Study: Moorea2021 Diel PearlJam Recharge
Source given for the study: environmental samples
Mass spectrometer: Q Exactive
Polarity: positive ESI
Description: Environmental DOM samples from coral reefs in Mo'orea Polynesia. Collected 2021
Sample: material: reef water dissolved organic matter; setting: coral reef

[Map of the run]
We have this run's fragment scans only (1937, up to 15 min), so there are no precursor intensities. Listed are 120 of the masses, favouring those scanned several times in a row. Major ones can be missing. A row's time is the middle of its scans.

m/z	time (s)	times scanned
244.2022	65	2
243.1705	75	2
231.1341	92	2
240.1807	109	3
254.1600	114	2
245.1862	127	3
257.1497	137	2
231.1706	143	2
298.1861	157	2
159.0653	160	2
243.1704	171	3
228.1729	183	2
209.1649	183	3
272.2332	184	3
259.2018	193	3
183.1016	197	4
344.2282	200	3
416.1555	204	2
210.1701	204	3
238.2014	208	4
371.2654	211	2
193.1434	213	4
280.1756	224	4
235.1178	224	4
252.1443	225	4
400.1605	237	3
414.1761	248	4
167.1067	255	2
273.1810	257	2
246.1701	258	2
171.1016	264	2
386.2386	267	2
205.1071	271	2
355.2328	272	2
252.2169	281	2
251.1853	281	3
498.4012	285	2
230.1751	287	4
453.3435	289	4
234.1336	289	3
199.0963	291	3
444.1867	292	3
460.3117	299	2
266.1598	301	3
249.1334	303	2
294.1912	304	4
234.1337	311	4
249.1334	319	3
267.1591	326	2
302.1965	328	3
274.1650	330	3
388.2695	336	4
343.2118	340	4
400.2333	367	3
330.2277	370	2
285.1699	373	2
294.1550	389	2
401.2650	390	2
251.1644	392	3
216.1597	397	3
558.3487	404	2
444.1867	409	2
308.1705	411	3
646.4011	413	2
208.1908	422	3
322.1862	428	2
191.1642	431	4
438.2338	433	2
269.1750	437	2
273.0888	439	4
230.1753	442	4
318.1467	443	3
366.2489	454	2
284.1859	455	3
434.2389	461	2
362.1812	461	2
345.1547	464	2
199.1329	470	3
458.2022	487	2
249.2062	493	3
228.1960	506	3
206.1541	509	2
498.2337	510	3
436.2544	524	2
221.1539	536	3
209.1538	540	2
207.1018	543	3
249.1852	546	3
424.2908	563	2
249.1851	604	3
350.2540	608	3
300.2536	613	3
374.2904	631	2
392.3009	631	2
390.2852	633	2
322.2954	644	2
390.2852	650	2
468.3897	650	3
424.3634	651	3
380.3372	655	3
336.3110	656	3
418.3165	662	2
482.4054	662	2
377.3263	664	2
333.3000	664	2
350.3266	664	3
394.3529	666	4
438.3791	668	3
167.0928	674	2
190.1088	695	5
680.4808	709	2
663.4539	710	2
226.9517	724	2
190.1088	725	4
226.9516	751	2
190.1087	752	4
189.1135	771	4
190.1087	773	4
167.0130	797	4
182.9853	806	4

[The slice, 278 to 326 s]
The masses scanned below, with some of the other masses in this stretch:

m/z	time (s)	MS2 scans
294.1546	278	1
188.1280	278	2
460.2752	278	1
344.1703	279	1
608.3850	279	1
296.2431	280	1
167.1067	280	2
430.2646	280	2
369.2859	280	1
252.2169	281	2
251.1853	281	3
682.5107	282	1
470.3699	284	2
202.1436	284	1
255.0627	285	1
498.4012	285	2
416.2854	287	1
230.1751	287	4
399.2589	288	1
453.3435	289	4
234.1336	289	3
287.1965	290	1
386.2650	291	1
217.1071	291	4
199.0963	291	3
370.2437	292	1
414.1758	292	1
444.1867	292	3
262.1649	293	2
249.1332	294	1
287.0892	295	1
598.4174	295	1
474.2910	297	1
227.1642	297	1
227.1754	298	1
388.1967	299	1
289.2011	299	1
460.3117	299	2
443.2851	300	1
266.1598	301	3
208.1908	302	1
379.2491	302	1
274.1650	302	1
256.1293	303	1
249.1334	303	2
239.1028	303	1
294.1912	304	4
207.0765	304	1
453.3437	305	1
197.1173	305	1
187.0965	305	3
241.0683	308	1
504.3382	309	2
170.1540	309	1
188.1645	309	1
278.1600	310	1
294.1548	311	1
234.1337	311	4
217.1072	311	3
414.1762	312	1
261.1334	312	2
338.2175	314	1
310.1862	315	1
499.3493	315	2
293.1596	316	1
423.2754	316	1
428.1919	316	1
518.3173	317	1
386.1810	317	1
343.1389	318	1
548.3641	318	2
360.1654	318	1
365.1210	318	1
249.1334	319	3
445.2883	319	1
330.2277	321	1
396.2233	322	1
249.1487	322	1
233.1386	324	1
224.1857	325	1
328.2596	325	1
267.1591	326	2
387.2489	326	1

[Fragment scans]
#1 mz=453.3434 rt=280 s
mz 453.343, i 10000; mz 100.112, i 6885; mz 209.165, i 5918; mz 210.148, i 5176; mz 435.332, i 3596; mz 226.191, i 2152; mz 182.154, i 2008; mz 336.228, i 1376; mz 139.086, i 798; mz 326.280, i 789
The ion is C24H45N4O4+. Estimated probability 1.00. Class: Lactams.
Peak formulas, by exact mass: 453.343 precursor; 435.332 C24H43N4O3+ loss of H2O; 336.228 C18H30N3O3+; 326.280 C18H36N3O2+; 226.191 C12H24N3O+; 210.148 C12H20NO2+; 209.165 C12H21N2O+; 182.154 C11H20NO+; 139.086 C7H11N2O+; 100.112 C6H14N+

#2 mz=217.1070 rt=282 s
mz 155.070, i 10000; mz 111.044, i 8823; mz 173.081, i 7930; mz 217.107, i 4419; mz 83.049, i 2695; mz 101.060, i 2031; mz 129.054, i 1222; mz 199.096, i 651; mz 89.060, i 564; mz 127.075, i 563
The ion is C10H17O5+. Estimated probability 0.99.
Peak formulas, by exact mass: 217.107 precursor; 199.096 C10H15O4+ loss of H2O; 173.081 C8H13O4+ loss of C2H4O; 155.070 C8H11O3+ loss of C2H6O2; 129.054 C6H9O3+ loss of C4H8O2; 127.075 C7H11O2+ loss of C3H6O3; 111.044 C6H7O2+; 101.060 C5H9O2+; 89.060 C4H9O2+; 83.049 C5H7O+

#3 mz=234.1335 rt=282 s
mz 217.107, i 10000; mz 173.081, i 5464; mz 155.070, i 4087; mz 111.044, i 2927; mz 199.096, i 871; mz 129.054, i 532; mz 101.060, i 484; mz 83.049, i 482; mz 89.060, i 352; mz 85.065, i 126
The ion is C10H20NO5+. Estimated probability 1.00.
Peak formulas, by exact mass: 217.107 C10H17O5+ loss of NH3; 199.096 C10H15O4+ loss of H2O + NH3; 173.081 C8H13O4+ loss of C2H7NO; 155.070 C8H11O3+; 129.054 C6H9O3+; 111.044 C6H7O2+; 101.060 C5H9O2+; 83.049 C5H7O+

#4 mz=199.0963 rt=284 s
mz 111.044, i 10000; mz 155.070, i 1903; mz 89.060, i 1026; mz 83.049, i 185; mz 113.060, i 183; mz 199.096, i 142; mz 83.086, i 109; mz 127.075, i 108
The ion is C10H15O4+. Estimated probability 0.99.
Peak formulas, by exact mass: 199.096 precursor; 155.070 C8H11O3+ loss of C2H4O; 111.044 C6H7O2+ loss of C4H8O2; 89.060 C4H9O2+

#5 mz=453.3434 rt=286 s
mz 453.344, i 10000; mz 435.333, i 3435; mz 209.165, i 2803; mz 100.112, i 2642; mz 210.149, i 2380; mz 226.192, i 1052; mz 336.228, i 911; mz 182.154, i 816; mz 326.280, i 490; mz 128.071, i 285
The ion is C24H45N4O4+. Estimated probability 1.00. Class: Lactams.
Peak formulas, by exact mass: 453.344 precursor; 435.333 C24H43N4O3+ loss of H2O; 336.228 C18H30N3O3+; 326.280 C18H36N3O2+; 226.192 C12H24N3O+; 210.149 C12H20NO2+; 209.165 C12H21N2O+; 182.154 C11H20NO+; 128.071 C6H10NO2+; 100.112 C6H14N+

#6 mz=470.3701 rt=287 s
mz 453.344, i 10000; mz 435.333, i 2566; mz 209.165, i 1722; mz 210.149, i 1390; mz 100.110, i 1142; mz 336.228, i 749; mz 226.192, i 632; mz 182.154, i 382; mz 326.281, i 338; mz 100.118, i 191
Tentatively O=C1CCCCC(=O)NCCCCCCNC(=O)CCCCC(=O)NCCCCCCN1 (C24H44N4O4, [M+NH4]+). Estimated probability 0.68. Class: Lactams.
Ranked candidates for C24H44N4O4 [M+NH4]+: O=C1CCCCC(=O)NCCCCCCNC(=O)CCCCC(=O)NCCCCCCN1 (0.68); something else (0.32)
Peak formulas, by exact mass: 453.344 C24H45N4O4+ loss of NH3; 435.333 C24H43N4O3+ loss of H2O + NH3; 226.192 C12H24N3O+; 210.149 C12H20NO2+; 209.165 C12H21N2O+

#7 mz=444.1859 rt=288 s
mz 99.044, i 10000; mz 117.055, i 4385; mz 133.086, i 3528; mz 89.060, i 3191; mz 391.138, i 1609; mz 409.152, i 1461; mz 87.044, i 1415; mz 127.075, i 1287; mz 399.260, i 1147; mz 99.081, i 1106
Likely formula C20H26O10 ([M+NH4]+, ion C20H30NO10+). Estimated probability 0.93.
Peak formulas, by exact mass: 391.138 C20H23O8+ loss of 2 H2O + NH3; 133.086 C6H13O3+; 127.075 C7H11O2+; 117.055 C5H9O3+; 99.081 C6H11O+; 99.044 C5H7O2+; 89.060 C4H9O2+; 87.044 C4H7O2+

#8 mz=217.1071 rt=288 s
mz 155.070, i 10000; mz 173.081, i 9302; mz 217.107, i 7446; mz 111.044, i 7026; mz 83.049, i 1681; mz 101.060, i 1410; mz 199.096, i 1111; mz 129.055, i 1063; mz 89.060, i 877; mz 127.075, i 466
The ion is C10H17O5+. Estimated probability 0.99.
Peak formulas, by exact mass: 217.107 precursor; 199.096 C10H15O4+ loss of H2O; 173.081 C8H13O4+ loss of C2H4O; 155.070 C8H11O3+ loss of C2H6O2; 129.055 C6H9O3+ loss of C4H8O2; 127.075 C7H11O2+ loss of C3H6O3; 111.044 C6H7O2+; 101.060 C5H9O2+; 89.060 C4H9O2+; 83.049 C5H7O+

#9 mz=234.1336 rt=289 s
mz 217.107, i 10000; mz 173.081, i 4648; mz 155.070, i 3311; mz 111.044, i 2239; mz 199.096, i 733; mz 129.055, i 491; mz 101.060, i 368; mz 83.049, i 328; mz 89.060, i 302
The ion is C10H20NO5+. Estimated probability 1.00.
Peak formulas, by exact mass: 217.107 C10H17O5+ loss of NH3; 199.096 C10H15O4+ loss of H2O + NH3; 173.081 C8H13O4+ loss of C2H7NO; 155.070 C8H11O3+; 129.055 C6H9O3+; 111.044 C6H7O2+

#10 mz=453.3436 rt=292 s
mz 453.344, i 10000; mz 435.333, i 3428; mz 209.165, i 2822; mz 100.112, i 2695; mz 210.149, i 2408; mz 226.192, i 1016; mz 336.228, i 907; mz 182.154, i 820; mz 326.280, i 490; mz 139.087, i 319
Appears at about the same time as scan 6, and the two masses fit one molecule, C24H44N4O4, as [M+NH4]+ there and [M+H]+ here. That would make the ion C24H45N4O4+.
Peak formulas, by exact mass: 453.344 precursor; 435.333 C24H43N4O3+ loss of H2O; 336.228 C18H30N3O3+; 326.280 C18H36N3O2+; 226.192 C12H24N3O+; 210.149 C12H20NO2+; 209.165 C12H21N2O+; 182.154 C11H20NO+; 139.087 C7H11N2O+; 100.112 C6H14N+

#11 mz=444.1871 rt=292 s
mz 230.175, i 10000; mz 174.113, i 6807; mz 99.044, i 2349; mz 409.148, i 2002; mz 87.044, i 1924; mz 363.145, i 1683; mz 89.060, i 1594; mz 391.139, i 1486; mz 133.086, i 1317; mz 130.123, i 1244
Best ion formula, uncertain: C20H30NO10+. Estimated probability 0.84.
Peak formulas, by exact mass: 409.148 C20H25O9+ loss of H2O + NH3; 391.139 C20H23O8+ loss of 2 H2O + NH3; 363.145 C19H23O7+; 230.175 C12H24NO3+; 174.113 C8H16NO3+; 133.086 C6H13O3+; 99.044 C5H7O2+; 89.060 C4H9O2+; 87.044 C4H7O2+

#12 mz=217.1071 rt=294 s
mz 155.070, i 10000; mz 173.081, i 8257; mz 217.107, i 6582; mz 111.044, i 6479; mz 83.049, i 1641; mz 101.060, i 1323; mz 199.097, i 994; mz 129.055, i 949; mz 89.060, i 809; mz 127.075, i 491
The ion is C10H17O5+. May be an in-source fragment. Estimated probability 0.99.
Peak formulas, by exact mass: 217.107 precursor; 199.097 C10H15O4+ loss of H2O; 173.081 C8H13O4+ loss of C2H4O; 155.070 C8H11O3+ loss of C2H6O2; 129.055 C6H9O3+ loss of C4H8O2; 127.075 C7H11O2+ loss of C3H6O3; 111.044 C6H7O2+; 101.060 C5H9O2+; 89.060 C4H9O2+; 83.049 C5H7O+

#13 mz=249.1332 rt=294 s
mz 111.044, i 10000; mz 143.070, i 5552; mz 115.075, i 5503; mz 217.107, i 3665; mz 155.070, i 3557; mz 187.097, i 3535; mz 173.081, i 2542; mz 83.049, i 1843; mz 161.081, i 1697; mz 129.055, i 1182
The ion is C11H21O6+. Estimated probability 1.00.
Peak formulas, by exact mass: 217.107 C10H17O5+ loss of CH4O; 187.097 C9H15O4+ loss of C2H6O2; 173.081 C8H13O4+ loss of C3H8O2; 161.081 C7H13O4+ loss of C4H8O2; 155.070 C8H11O3+; 143.070 C7H11O3+; 129.055 C6H9O3+; 115.075 C6H11O2+; 111.044 C6H7O2+; 83.049 C5H7O+

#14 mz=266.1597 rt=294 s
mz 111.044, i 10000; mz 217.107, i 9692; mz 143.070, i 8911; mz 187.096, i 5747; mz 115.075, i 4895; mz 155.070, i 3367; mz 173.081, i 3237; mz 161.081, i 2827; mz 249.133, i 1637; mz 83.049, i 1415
Likely formula C11H20O6 ([M+NH4]+, ion C11H24NO6+). Estimated probability 1.00.
Ranked candidates for C11H20O6 [M+NH4]+: 6-O-[2-(2-hydroxyethoxy)ethyl] 1-O-methyl hexanedioate, COC(=O)CCCCC(=O)OCCOCCO (in silico) (0.15); O=C(O)CCCCCC(=O)OCCOCCO (in silico) (0.03); something else (0.82)
Peak formulas, by exact mass: 249.133 C11H21O6+ loss of NH3; 217.107 C10H17O5+; 187.096 C9H15O4+; 173.081 C8H13O4+; 161.081 C7H13O4+; 155.070 C8H11O3+; 143.070 C7H11O3+; 115.075 C6H11O2+; 111.044 C6H7O2+; 83.049 C5H7O+

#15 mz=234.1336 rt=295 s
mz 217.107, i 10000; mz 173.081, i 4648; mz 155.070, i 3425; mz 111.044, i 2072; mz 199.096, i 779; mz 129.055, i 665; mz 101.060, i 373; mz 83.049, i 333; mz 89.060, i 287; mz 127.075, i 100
The ion is C10H20NO5+. Estimated probability 1.00.
Peak formulas, by exact mass: 217.107 C10H17O5+ loss of NH3; 199.096 C10H15O4+ loss of H2O + NH3; 173.081 C8H13O4+ loss of C2H7NO; 155.070 C8H11O3+; 129.055 C6H9O3+; 111.044 C6H7O2+

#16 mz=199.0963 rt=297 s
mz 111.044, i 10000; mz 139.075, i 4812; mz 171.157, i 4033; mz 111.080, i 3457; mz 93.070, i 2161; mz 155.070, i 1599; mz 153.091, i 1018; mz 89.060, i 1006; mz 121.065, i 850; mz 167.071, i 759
The ion is C10H15O4+. Estimated probability 1.00.
Peak formulas, by exact mass: 167.071 C9H11O3+ loss of CH4O; 155.070 C8H11O3+ loss of C2H4O; 153.091 C9H13O2+ loss of CH2O2; 139.075 C8H11O2+ loss of C2H4O2; 121.065 C8H9O+ loss of C2H6O3; 111.080 C7H11O+ loss of C3H4O3; 111.044 C6H7O2+ loss of C4H8O2; 93.070 C7H9+; 89.060 C4H9O2+

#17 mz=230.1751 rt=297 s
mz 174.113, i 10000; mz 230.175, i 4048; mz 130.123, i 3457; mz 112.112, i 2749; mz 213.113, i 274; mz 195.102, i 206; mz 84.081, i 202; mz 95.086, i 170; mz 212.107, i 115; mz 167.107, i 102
Likely Icaridin, CCC(C)OC(=O)N1CCCCC1CCO (C12H23NO3, [M+H]+). Estimated probability 0.81. Class: Piperidines.
Ranked candidates for C12H23NO3 [M+H]+: Icaridin, CCC(C)OC(=O)N1CCCCC1CCO (0.81); something else (0.19)
Peak formulas, by exact mass: 230.175 precursor; 174.113 C8H16NO3+ (*OC(=O)N1CCCCC1CCO); 130.123 C7H16NO+ (*N1CCCCC1CCO); 112.112 C7H14N+

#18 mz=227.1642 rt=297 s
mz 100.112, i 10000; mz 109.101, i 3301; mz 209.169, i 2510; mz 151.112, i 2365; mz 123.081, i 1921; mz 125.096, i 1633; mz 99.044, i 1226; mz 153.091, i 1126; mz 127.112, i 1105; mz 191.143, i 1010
Likely formula C13H22O3 ([M+H]+, ion C13H23O3+). Estimated probability 0.89.
Peak formulas, by exact mass: 191.143 C13H19O+ loss of 2 H2O; 153.091 C9H13O2+ loss of C4H10O; 151.112 C10H15O+ loss of C3H8O2; 127.112 C8H15O+; 125.096 C8H13O+; 123.081 C8H11O+; 109.101 C8H13+; 99.044 C5H7O2+

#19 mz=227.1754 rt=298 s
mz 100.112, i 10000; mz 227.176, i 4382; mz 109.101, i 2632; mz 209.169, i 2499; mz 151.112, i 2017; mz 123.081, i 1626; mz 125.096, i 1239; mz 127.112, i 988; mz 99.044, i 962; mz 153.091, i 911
The ion is C12H23N2O2+. Estimated probability 0.97.
Peak formulas, by exact mass: 227.176 precursor; 153.091 C9H13O2+ loss of C3H10N2; 151.112 C10H15O+ loss of C2H8N2O; 127.112 C8H15O+; 125.096 C8H13O+; 123.081 C8H11O+; 109.101 C8H13+; 100.112 C6H14N+; 99.044 C5H7O2+

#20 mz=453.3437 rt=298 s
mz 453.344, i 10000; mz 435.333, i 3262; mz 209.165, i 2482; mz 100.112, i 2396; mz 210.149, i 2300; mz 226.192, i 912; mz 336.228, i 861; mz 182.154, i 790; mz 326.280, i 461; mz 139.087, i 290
Appears at about the same time as scan 6, and the two masses fit one molecule, C24H44N4O4, as [M+NH4]+ there and [M+H]+ here. The ion is then C24H45N4O4+.
Peak formulas, by exact mass: 453.344 precursor; 435.333 C24H43N4O3+ loss of H2O; 336.228 C18H30N3O3+; 326.280 C18H36N3O2+; 226.192 C12H24N3O+; 210.149 C12H20NO2+; 209.165 C12H21N2O+; 182.154 C11H20NO+; 139.087 C7H11N2O+; 100.112 C6H14N+

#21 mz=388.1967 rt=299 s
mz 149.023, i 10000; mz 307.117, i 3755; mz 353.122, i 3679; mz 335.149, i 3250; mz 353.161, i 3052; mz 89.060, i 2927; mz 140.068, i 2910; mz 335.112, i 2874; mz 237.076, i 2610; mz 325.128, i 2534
Best ion formula, uncertain: C18H30NO8+. Estimated probability 0.51.
Peak formulas, by exact mass: 353.161 C18H25O7+ loss of H2O + NH3; 335.149 C18H23O6+ loss of 2 H2O + NH3; 325.128 C16H21O7+; 307.117 C16H19O6+; 149.023 C8H5O3+; 89.060 C4H9O2+

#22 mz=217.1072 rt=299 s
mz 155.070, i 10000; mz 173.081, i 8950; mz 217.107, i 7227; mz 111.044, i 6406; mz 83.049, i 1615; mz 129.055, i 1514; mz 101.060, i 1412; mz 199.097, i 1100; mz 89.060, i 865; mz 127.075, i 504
The ion is C10H17O5+. May be an in-source fragment. Estimated probability 0.99.
Peak formulas, by exact mass: 217.107 precursor; 199.097 C10H15O4+ loss of H2O; 173.081 C8H13O4+ loss of C2H4O; 155.070 C8H11O3+ loss of C2H6O2; 129.055 C6H9O3+ loss of C4H8O2; 127.075 C7H11O2+ loss of C3H6O3; 111.044 C6H7O2+; 101.060 C5H9O2+; 89.060 C4H9O2+; 83.049 C5H7O+

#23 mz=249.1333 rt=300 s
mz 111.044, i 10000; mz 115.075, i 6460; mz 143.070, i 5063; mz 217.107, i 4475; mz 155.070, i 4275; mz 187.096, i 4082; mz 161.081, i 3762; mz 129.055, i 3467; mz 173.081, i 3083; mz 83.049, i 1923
Comes out with scan 14, and together they fit one molecule, C11H20O6, as [M+NH4]+ there and [M+H]+ here. The ion is then C11H21O6+.
Peak formulas, by exact mass: 217.107 C10H17O5+ loss of CH4O; 187.096 C9H15O4+ loss of C2H6O2; 173.081 C8H13O4+ loss of C3H8O2; 161.081 C7H13O4+ loss of C4H8O2; 155.070 C8H11O3+; 143.070 C7H11O3+; 129.055 C6H9O3+; 115.075 C6H11O2+; 111.044 C6H7O2+; 83.049 C5H7O+

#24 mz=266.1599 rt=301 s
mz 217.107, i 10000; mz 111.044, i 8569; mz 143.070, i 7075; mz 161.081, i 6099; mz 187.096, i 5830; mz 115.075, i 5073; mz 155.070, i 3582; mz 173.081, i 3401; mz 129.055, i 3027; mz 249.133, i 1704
Likely formula C11H20O6 ([M+NH4]+, ion C11H24NO6+). Estimated probability 1.00.
Ranked candidates for C11H20O6 [M+NH4]+: 6-O-[2-(2-hydroxyethoxy)ethyl] 1-O-methyl hexanedioate, COC(=O)CCCCC(=O)OCCOCCO (in silico) (0.15); O=C(O)CCCCCC(=O)OCCOCCO (in silico) (0.03); something else (0.82)
Peak formulas, by exact mass: 249.133 C11H21O6+ loss of NH3; 217.107 C10H17O5+; 187.096 C9H15O4+; 173.081 C8H13O4+; 161.081 C7H13O4+; 155.070 C8H11O3+; 143.070 C7H11O3+; 129.055 C6H9O3+; 115.075 C6H11O2+; 111.044 C6H7O2+

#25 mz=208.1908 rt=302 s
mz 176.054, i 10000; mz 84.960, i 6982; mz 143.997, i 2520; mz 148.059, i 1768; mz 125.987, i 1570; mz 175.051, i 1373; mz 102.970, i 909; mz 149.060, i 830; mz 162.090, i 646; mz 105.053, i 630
Best ion formula, uncertain: C10H26NO3+. The call may need more than this one scan. Much of the strong signal is not assigned to this ion.

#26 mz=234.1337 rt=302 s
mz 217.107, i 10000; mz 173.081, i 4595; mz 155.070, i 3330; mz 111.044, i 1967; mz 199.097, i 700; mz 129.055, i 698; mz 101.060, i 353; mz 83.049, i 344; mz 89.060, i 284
The ion is C10H20NO5+. Estimated probability 1.00.
Peak formulas, by exact mass: 217.107 C10H17O5+ loss of NH3; 199.097 C10H15O4+ loss of H2O + NH3; 173.081 C8H13O4+ loss of C2H7NO; 155.070 C8H11O3+; 129.055 C6H9O3+; 111.044 C6H7O2+

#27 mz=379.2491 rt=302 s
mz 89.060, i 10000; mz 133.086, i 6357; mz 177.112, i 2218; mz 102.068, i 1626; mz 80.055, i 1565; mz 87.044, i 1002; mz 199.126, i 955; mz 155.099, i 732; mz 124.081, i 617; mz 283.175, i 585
Best ion formula, uncertain: C22H35O5+. Estimated probability 0.74.
Peak formulas, by exact mass: 87.044 C4H7O2+

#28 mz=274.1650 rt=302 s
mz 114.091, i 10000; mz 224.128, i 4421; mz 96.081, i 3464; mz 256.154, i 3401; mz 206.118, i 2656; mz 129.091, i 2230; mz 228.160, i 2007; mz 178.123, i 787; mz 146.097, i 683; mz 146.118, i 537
Tentatively 6-[(6-methoxy-6-oxohexyl)amino]-6-oxohexanoic acid, COC(=O)CCCCCNC(=O)CCCCC(=O)O (C13H23NO5, [M+H]+). Estimated probability 0.67. Class: Fatty Acyls.
Ranked candidates for C13H23NO5 [M+H]+: 6-[(6-methoxy-6-oxohexyl)amino]-6-oxohexanoic acid, COC(=O)CCCCCNC(=O)CCCCC(=O)O (0.67); something else (0.33)
Peak formulas, by exact mass: 256.154 C13H22NO4+ loss of H2O; 228.160 C12H22NO3+ loss of CH2O2; 224.128 C12H18NO3+; 206.118 C12H16NO2+; 178.123 C11H16NO+; 146.118 C7H16NO2+; 146.097 C10H12N+; 129.091 C7H13O2+; 114.091 C6H12NO+; 96.081 C6H10N+

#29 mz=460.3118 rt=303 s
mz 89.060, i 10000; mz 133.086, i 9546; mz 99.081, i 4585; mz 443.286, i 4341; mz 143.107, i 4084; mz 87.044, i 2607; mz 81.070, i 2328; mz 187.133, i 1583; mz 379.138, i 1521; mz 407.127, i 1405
Likely formula C20H42O10 ([M+NH4]+, ion C20H46NO10+). Estimated probability 0.97.
Peak formulas, by exact mass: 443.286 C20H43O10+ loss of NH3; 187.133 C10H19O3+; 143.107 C8H15O2+; 133.086 C6H13O3+; 99.081 C6H11O+; 89.060 C4H9O2+; 87.044 C4H7O2+; 81.070 C6H9+

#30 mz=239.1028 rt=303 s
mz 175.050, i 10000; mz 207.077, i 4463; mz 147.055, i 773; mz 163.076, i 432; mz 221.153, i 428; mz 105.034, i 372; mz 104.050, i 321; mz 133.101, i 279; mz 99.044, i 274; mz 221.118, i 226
Likely formula C11H14N2O4 ([M+H]+, ion C11H15N2O4+). Estimated probability 1.00. Class: Benzene and substituted derivatives.
Ranked candidates for C11H14N2O4 [M+H]+: Obtucarbamate A, COC(=O)Nc1ccc(C)c(NC(=O)OC)c1 (0.18); Obtucarbamate B, COC(=O)Nc1cccc(NC(=O)OC)c1C (0.07); something else (0.75)
Peak formulas, by exact mass: 207.077 C10H11N2O3+ loss of CH4O; 175.050 C9H7N2O2+; 163.076 C10H11O2+ loss of CH4N2O2; 147.055 C8H7N2O+ loss of C3H8O3

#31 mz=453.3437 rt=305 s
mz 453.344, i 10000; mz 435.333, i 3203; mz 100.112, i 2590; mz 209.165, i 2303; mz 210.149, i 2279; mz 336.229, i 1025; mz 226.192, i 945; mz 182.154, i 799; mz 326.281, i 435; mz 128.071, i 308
The ion is C24H45N4O4+. Estimated probability 1.00. Class: Lactams.
Peak formulas, by exact mass: 453.344 precursor; 435.333 C24H43N4O3+ loss of H2O; 336.229 C18H30N3O3+; 326.281 C18H36N3O2+; 226.192 C12H24N3O+; 210.149 C12H20NO2+; 209.165 C12H21N2O+; 182.154 C11H20NO+; 128.071 C6H10NO2+; 100.112 C6H14N+

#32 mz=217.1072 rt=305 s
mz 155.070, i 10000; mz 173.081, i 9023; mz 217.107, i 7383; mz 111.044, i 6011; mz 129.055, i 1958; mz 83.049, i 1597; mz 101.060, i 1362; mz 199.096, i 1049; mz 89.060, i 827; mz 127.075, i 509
The ion is C10H17O5+. May be an in-source fragment. Estimated probability 0.99.
Peak formulas, by exact mass: 217.107 precursor; 199.096 C10H15O4+ loss of H2O; 173.081 C8H13O4+ loss of C2H4O; 155.070 C8H11O3+ loss of C2H6O2; 129.055 C6H9O3+ loss of C4H8O2; 127.075 C7H11O2+ loss of C3H6O3; 111.044 C6H7O2+; 101.060 C5H9O2+; 89.060 C4H9O2+; 83.049 C5H7O+

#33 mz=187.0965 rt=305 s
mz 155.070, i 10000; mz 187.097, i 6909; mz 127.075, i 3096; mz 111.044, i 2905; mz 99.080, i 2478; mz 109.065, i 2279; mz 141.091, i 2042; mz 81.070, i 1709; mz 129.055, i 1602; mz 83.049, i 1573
The ion is C9H15O4+. Estimated probability 1.00.
Peak formulas, by exact mass: 187.097 precursor; 155.070 C8H11O3+ loss of CH4O; 141.091 C8H13O2+ loss of CH2O2; 129.055 C6H9O3+ loss of C3H6O; 127.075 C7H11O2+ loss of C2H4O2; 111.044 C6H7O2+ loss of C3H8O2; 109.065 C7H9O+ loss of C2H6O3; 99.080 C6H11O+ loss of C3H4O3; 83.049 C5H7O+; 81.070 C6H9+

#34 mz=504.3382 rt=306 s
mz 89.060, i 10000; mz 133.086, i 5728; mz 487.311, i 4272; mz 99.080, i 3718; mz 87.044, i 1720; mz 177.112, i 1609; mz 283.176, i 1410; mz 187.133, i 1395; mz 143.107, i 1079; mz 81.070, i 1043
Likely formula C22H46O11 ([M+NH4]+, ion C22H50NO11+). Estimated probability 0.98. Class: Organooxygen compounds.
Peak formulas, by exact mass: 487.311 C22H47O11+ loss of NH3; 283.176 C12H27O7+; 187.133 C10H19O3+; 177.112 C8H17O4+; 143.107 C8H15O2+; 133.086 C6H13O3+; 99.080 C6H11O+; 89.060 C4H9O2+; 87.044 C4H7O2+; 81.070 C6H9+

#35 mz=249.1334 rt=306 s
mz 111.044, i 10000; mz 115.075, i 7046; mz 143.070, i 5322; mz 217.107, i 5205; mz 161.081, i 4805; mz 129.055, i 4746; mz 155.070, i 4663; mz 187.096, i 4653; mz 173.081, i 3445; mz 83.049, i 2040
This mass peaks at the same time as that of scan 14, and the two masses fit one molecule, C11H20O6, as [M+NH4]+ there and [M+H]+ here. So this ion is probably C11H21O6+.
Ranked candidates for C11H20O6 [M+H]+: 6-O-[2-(2-hydroxyethoxy)ethyl] 1-O-methyl hexanedioate, COC(=O)CCCCC(=O)OCCOCCO (in silico) (0.13); O=C(O)CCCCCC(=O)OCCOCCO (in silico) (0.04); something else (0.83)
Peak formulas, by exact mass: 217.107 C10H17O5+ loss of CH4O; 187.096 C9H15O4+ loss of C2H6O2; 173.081 C8H13O4+ loss of C3H8O2; 161.081 C7H13O4+ loss of C4H8O2; 155.070 C8H11O3+; 143.070 C7H11O3+; 129.055 C6H9O3+; 115.075 C6H11O2+; 111.044 C6H7O2+; 83.049 C5H7O+

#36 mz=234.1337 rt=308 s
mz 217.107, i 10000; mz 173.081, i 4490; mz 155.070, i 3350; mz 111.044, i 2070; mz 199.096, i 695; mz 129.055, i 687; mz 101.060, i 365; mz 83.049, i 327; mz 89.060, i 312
The ion is C10H20NO5+. Estimated probability 1.00.
Peak formulas, by exact mass: 217.107 C10H17O5+ loss of NH3; 199.096 C10H15O4+ loss of H2O + NH3; 173.081 C8H13O4+ loss of C2H7NO; 155.070 C8H11O3+; 129.055 C6H9O3+; 111.044 C6H7O2+

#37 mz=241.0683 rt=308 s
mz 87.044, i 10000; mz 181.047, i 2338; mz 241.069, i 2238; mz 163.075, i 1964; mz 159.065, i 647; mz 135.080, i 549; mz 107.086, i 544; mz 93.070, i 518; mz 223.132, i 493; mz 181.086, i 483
The ion is C9H14NaO6+. A better scan would help confirm this. Estimated probability 0.94.
Ranked candidates for C9H14O6 [M+Na]+: triacetin, CC(=O)OCC(COC(C)=O)OC(C)=O (0.26); 3-acetyloxy-2-(acetyloxymethyl)-2-methylpropanoic acid, CC(=O)OCC(C)(COC(C)=O)C(=O)O (0.06); something else (0.68)
Peak formulas, by exact mass: 241.069 precursor; 181.047 C7H10NaO4+ loss of C2H4O2; 159.065 C7H11O4+ loss of C2H3NaO2; 93.070 C7H9+; 87.044 C4H7O2+

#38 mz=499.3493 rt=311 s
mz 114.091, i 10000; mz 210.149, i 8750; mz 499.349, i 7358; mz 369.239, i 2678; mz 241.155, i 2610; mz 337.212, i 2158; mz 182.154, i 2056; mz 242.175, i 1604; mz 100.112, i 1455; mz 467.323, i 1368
Likely formula C25H46N4O6 ([M+H]+, ion C25H47N4O6+). Estimated probability 1.00. Class: Fatty Acyls.
Peak formulas, by exact mass: 499.349 precursor; 467.323 C24H43N4O5+ loss of CH4O; 369.239 C19H33N2O5+; 337.212 C18H29N2O4+; 242.175 C13H24NO3+; 241.155 C12H21N2O3+; 210.149 C12H20NO2+; 182.154 C11H20NO+; 114.091 C6H12NO+; 100.112 C6H14N+

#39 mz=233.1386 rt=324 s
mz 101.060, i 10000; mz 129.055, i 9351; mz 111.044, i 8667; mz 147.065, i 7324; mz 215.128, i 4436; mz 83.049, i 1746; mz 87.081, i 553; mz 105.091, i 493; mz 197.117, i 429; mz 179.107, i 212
Tentatively neopentyl glycol adipate, CC(C)(CO)COC(=O)CCCCC(=O)O (C11H20O5, [M+H]+). Estimated probability 0.51. Class: Hydroxy acids and derivatives.
Ranked candidates for C11H20O5 [M+H]+: neopentyl glycol adipate, CC(C)(CO)COC(=O)CCCCC(=O)O (0.51); 6-(3-hydroxypentoxy)-6-oxohexanoic acid, CCC(O)CCOC(=O)CCCCC(=O)O (0.04); something else (0.45)
Peak formulas, by exact mass: 215.128 C11H19O4+ loss of H2O; 197.117 C11H17O3+ loss of 2 H2O; 147.065 C6H11O4+ loss of C5H10O; 129.055 C6H9O3+; 111.044 C6H7O2+; 105.091 C5H13O2+; 101.060 C5H9O2+; 87.081 C5H11O+; 83.049 C5H7O+

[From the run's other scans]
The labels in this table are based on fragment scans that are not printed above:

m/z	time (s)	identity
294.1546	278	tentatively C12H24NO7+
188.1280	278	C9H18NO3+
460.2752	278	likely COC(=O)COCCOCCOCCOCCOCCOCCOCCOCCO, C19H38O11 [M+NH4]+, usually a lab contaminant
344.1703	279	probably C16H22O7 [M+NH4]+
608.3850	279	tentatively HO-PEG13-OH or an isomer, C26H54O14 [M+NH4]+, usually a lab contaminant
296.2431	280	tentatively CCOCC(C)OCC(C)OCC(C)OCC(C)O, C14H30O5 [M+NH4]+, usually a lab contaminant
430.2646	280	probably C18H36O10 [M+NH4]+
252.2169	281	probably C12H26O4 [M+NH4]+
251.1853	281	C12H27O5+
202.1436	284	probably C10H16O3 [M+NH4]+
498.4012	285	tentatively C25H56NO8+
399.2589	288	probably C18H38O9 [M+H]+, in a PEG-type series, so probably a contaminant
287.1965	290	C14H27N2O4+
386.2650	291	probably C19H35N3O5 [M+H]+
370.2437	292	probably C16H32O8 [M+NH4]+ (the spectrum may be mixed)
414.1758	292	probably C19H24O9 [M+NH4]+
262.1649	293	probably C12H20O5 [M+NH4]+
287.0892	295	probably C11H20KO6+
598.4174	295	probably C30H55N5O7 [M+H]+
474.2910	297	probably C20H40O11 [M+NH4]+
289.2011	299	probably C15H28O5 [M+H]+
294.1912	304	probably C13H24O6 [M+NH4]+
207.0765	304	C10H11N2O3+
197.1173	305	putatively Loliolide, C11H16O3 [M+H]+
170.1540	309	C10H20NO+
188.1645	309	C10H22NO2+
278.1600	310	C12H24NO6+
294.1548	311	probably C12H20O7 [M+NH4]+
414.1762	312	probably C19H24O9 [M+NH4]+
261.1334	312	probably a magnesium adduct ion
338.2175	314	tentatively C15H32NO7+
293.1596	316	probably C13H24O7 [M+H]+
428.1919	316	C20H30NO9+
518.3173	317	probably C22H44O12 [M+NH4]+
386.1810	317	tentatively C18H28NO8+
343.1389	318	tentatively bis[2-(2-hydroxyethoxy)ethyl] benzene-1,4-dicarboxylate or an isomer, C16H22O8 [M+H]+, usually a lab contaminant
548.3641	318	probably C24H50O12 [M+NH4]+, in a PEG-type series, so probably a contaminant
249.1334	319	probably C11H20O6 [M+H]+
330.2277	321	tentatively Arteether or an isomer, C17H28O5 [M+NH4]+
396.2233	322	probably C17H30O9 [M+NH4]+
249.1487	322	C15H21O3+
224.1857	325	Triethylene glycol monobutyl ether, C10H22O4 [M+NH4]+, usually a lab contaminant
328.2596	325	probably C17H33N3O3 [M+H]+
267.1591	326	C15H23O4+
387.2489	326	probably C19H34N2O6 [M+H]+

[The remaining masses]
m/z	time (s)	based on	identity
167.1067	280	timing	probably [M+H-H2O]+ of the molecule that gives 202.1436 (C10H16O3)
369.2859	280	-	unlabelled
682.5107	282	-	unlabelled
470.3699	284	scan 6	tentatively O=C1CCCCC(=O)NCCCCCCNC(=O)CCCCC(=O)NCCCCCCN1, C24H44N4O4 [M+NH4]+, usually a lab contaminant
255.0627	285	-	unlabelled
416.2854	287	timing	probably [M+NH4]+ of the molecule that gives 399.2589 (C18H38O9), in a PEG-type series, so probably a contaminant
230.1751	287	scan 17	likely Icaridin, C12H23NO3 [M+H]+
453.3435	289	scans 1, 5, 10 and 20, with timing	probably [M+H]+ of the molecule that gives 470.3699 (tentatively O=C1CCCCC(=O)NCCCCCCNC(=O)CCCCC(=O)NCCCCCCN1), usually a lab contaminant
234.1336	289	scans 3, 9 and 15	C10H20NO5+
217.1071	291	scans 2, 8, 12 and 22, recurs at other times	C10H17O5+ (perhaps background, or a peak's tail)
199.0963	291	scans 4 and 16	C10H15O4+
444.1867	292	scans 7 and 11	probably C20H26O10 [M+NH4]+
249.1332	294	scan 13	C11H21O6+
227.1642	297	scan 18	probably C13H22O3 [M+H]+
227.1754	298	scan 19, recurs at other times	C12H23N2O2+ (perhaps background, or a peak's tail)
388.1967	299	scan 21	tentatively C18H30NO8+
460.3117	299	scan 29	probably C20H42O10 [M+NH4]+, in a PEG-type series, so probably a contaminant
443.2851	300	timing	probably [M+H]+ of the molecule that gives 460.3117 (C20H42O10), in a PEG-type series, so probably a contaminant
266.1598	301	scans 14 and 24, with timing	probably [M+NH4]+ of the molecule that gives 249.1334 (C11H20O6)
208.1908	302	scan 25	tentatively C10H26NO3+ (the spectrum may be mixed)
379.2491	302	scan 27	tentatively C22H35O5+
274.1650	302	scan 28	tentatively 6-[(6-methoxy-6-oxohexyl)amino]-6-oxohexanoic acid, C13H23NO5 [M+H]+, usually a lab contaminant
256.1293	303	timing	probably [M+NH4]+ of the molecule that gives 239.1028 (C11H14N2O4)
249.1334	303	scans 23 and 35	probably C11H20O6 [M+H]+
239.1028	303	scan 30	probably C11H14N2O4 [M+H]+
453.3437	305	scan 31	C24H45N4O4+
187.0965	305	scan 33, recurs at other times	C9H15O4+ (perhaps background, or a peak's tail)
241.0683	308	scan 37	probably C9H14NaO6+
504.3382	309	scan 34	probably C22H46O11 [M+NH4]+, in a PEG-type series, so probably a contaminant
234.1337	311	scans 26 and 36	C10H20NO5+
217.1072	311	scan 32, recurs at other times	C10H17O5+ (perhaps background, or a peak's tail)
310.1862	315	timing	probably [M+NH4]+ of the molecule that gives 293.1596 (C13H24O7)
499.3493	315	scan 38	probably C25H46N4O6 [M+H]+
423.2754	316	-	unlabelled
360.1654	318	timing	probably [M+NH4]+ of the molecule that gives 343.1389 (C16H22O8), usually a lab contaminant
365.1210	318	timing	probably [M+Na]+ of the molecule that gives 343.1389 (C16H22O8), usually a lab contaminant
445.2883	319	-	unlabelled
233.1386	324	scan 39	tentatively neopentyl glycol adipate, C11H20O5 [M+H]+, usually a lab contaminant

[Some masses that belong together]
- At 284 s, 2 masses probably come from one molecule, tentatively O=C1CCCCC(=O)NCCCCCCNC(=O)CCCCC(=O)NCCCCCCN1 (C24H44N4O4), usually a lab contaminant: 470.3699 [M+NH4]+ and 453.3435 [M+H]+.
- At 284 s, 2 masses probably come from one molecule, C10H16O3: 202.1436 [M+NH4]+ and 167.1067 [M+H-H2O]+.
- At 288 s, 2 masses probably come from one molecule, C18H38O9, in a PEG-type series, so probably a contaminant: 399.2589 [M+H]+ and 416.2854 [M+NH4]+.
- At 299 s, 2 masses probably come from one molecule, C20H42O10, in a PEG-type series, so probably a contaminant: 460.3117 [M+NH4]+ and 443.2851 [M+H]+.
- At 303 s, 2 masses probably come from one molecule, C11H20O6: 249.1334 [M+H]+ and 266.1598 [M+NH4]+.
- At 303 s, 2 masses probably come from one molecule, C11H14N2O4: 239.1028 [M+H]+ and 256.1293 [M+NH4]+.
- At 316 s, 2 masses probably come from one molecule, C13H24O7: 293.1596 [M+H]+ and 310.1862 [M+NH4]+.
- At 318 s, 3 masses probably come from one molecule, tentatively bis[2-(2-hydroxyethoxy)ethyl] benzene-1,4-dicarboxylate or an isomer (C16H22O8), usually a lab contaminant: 343.1389 [M+H]+, 365.1210 [M+Na]+ and 360.1654 [M+NH4]+.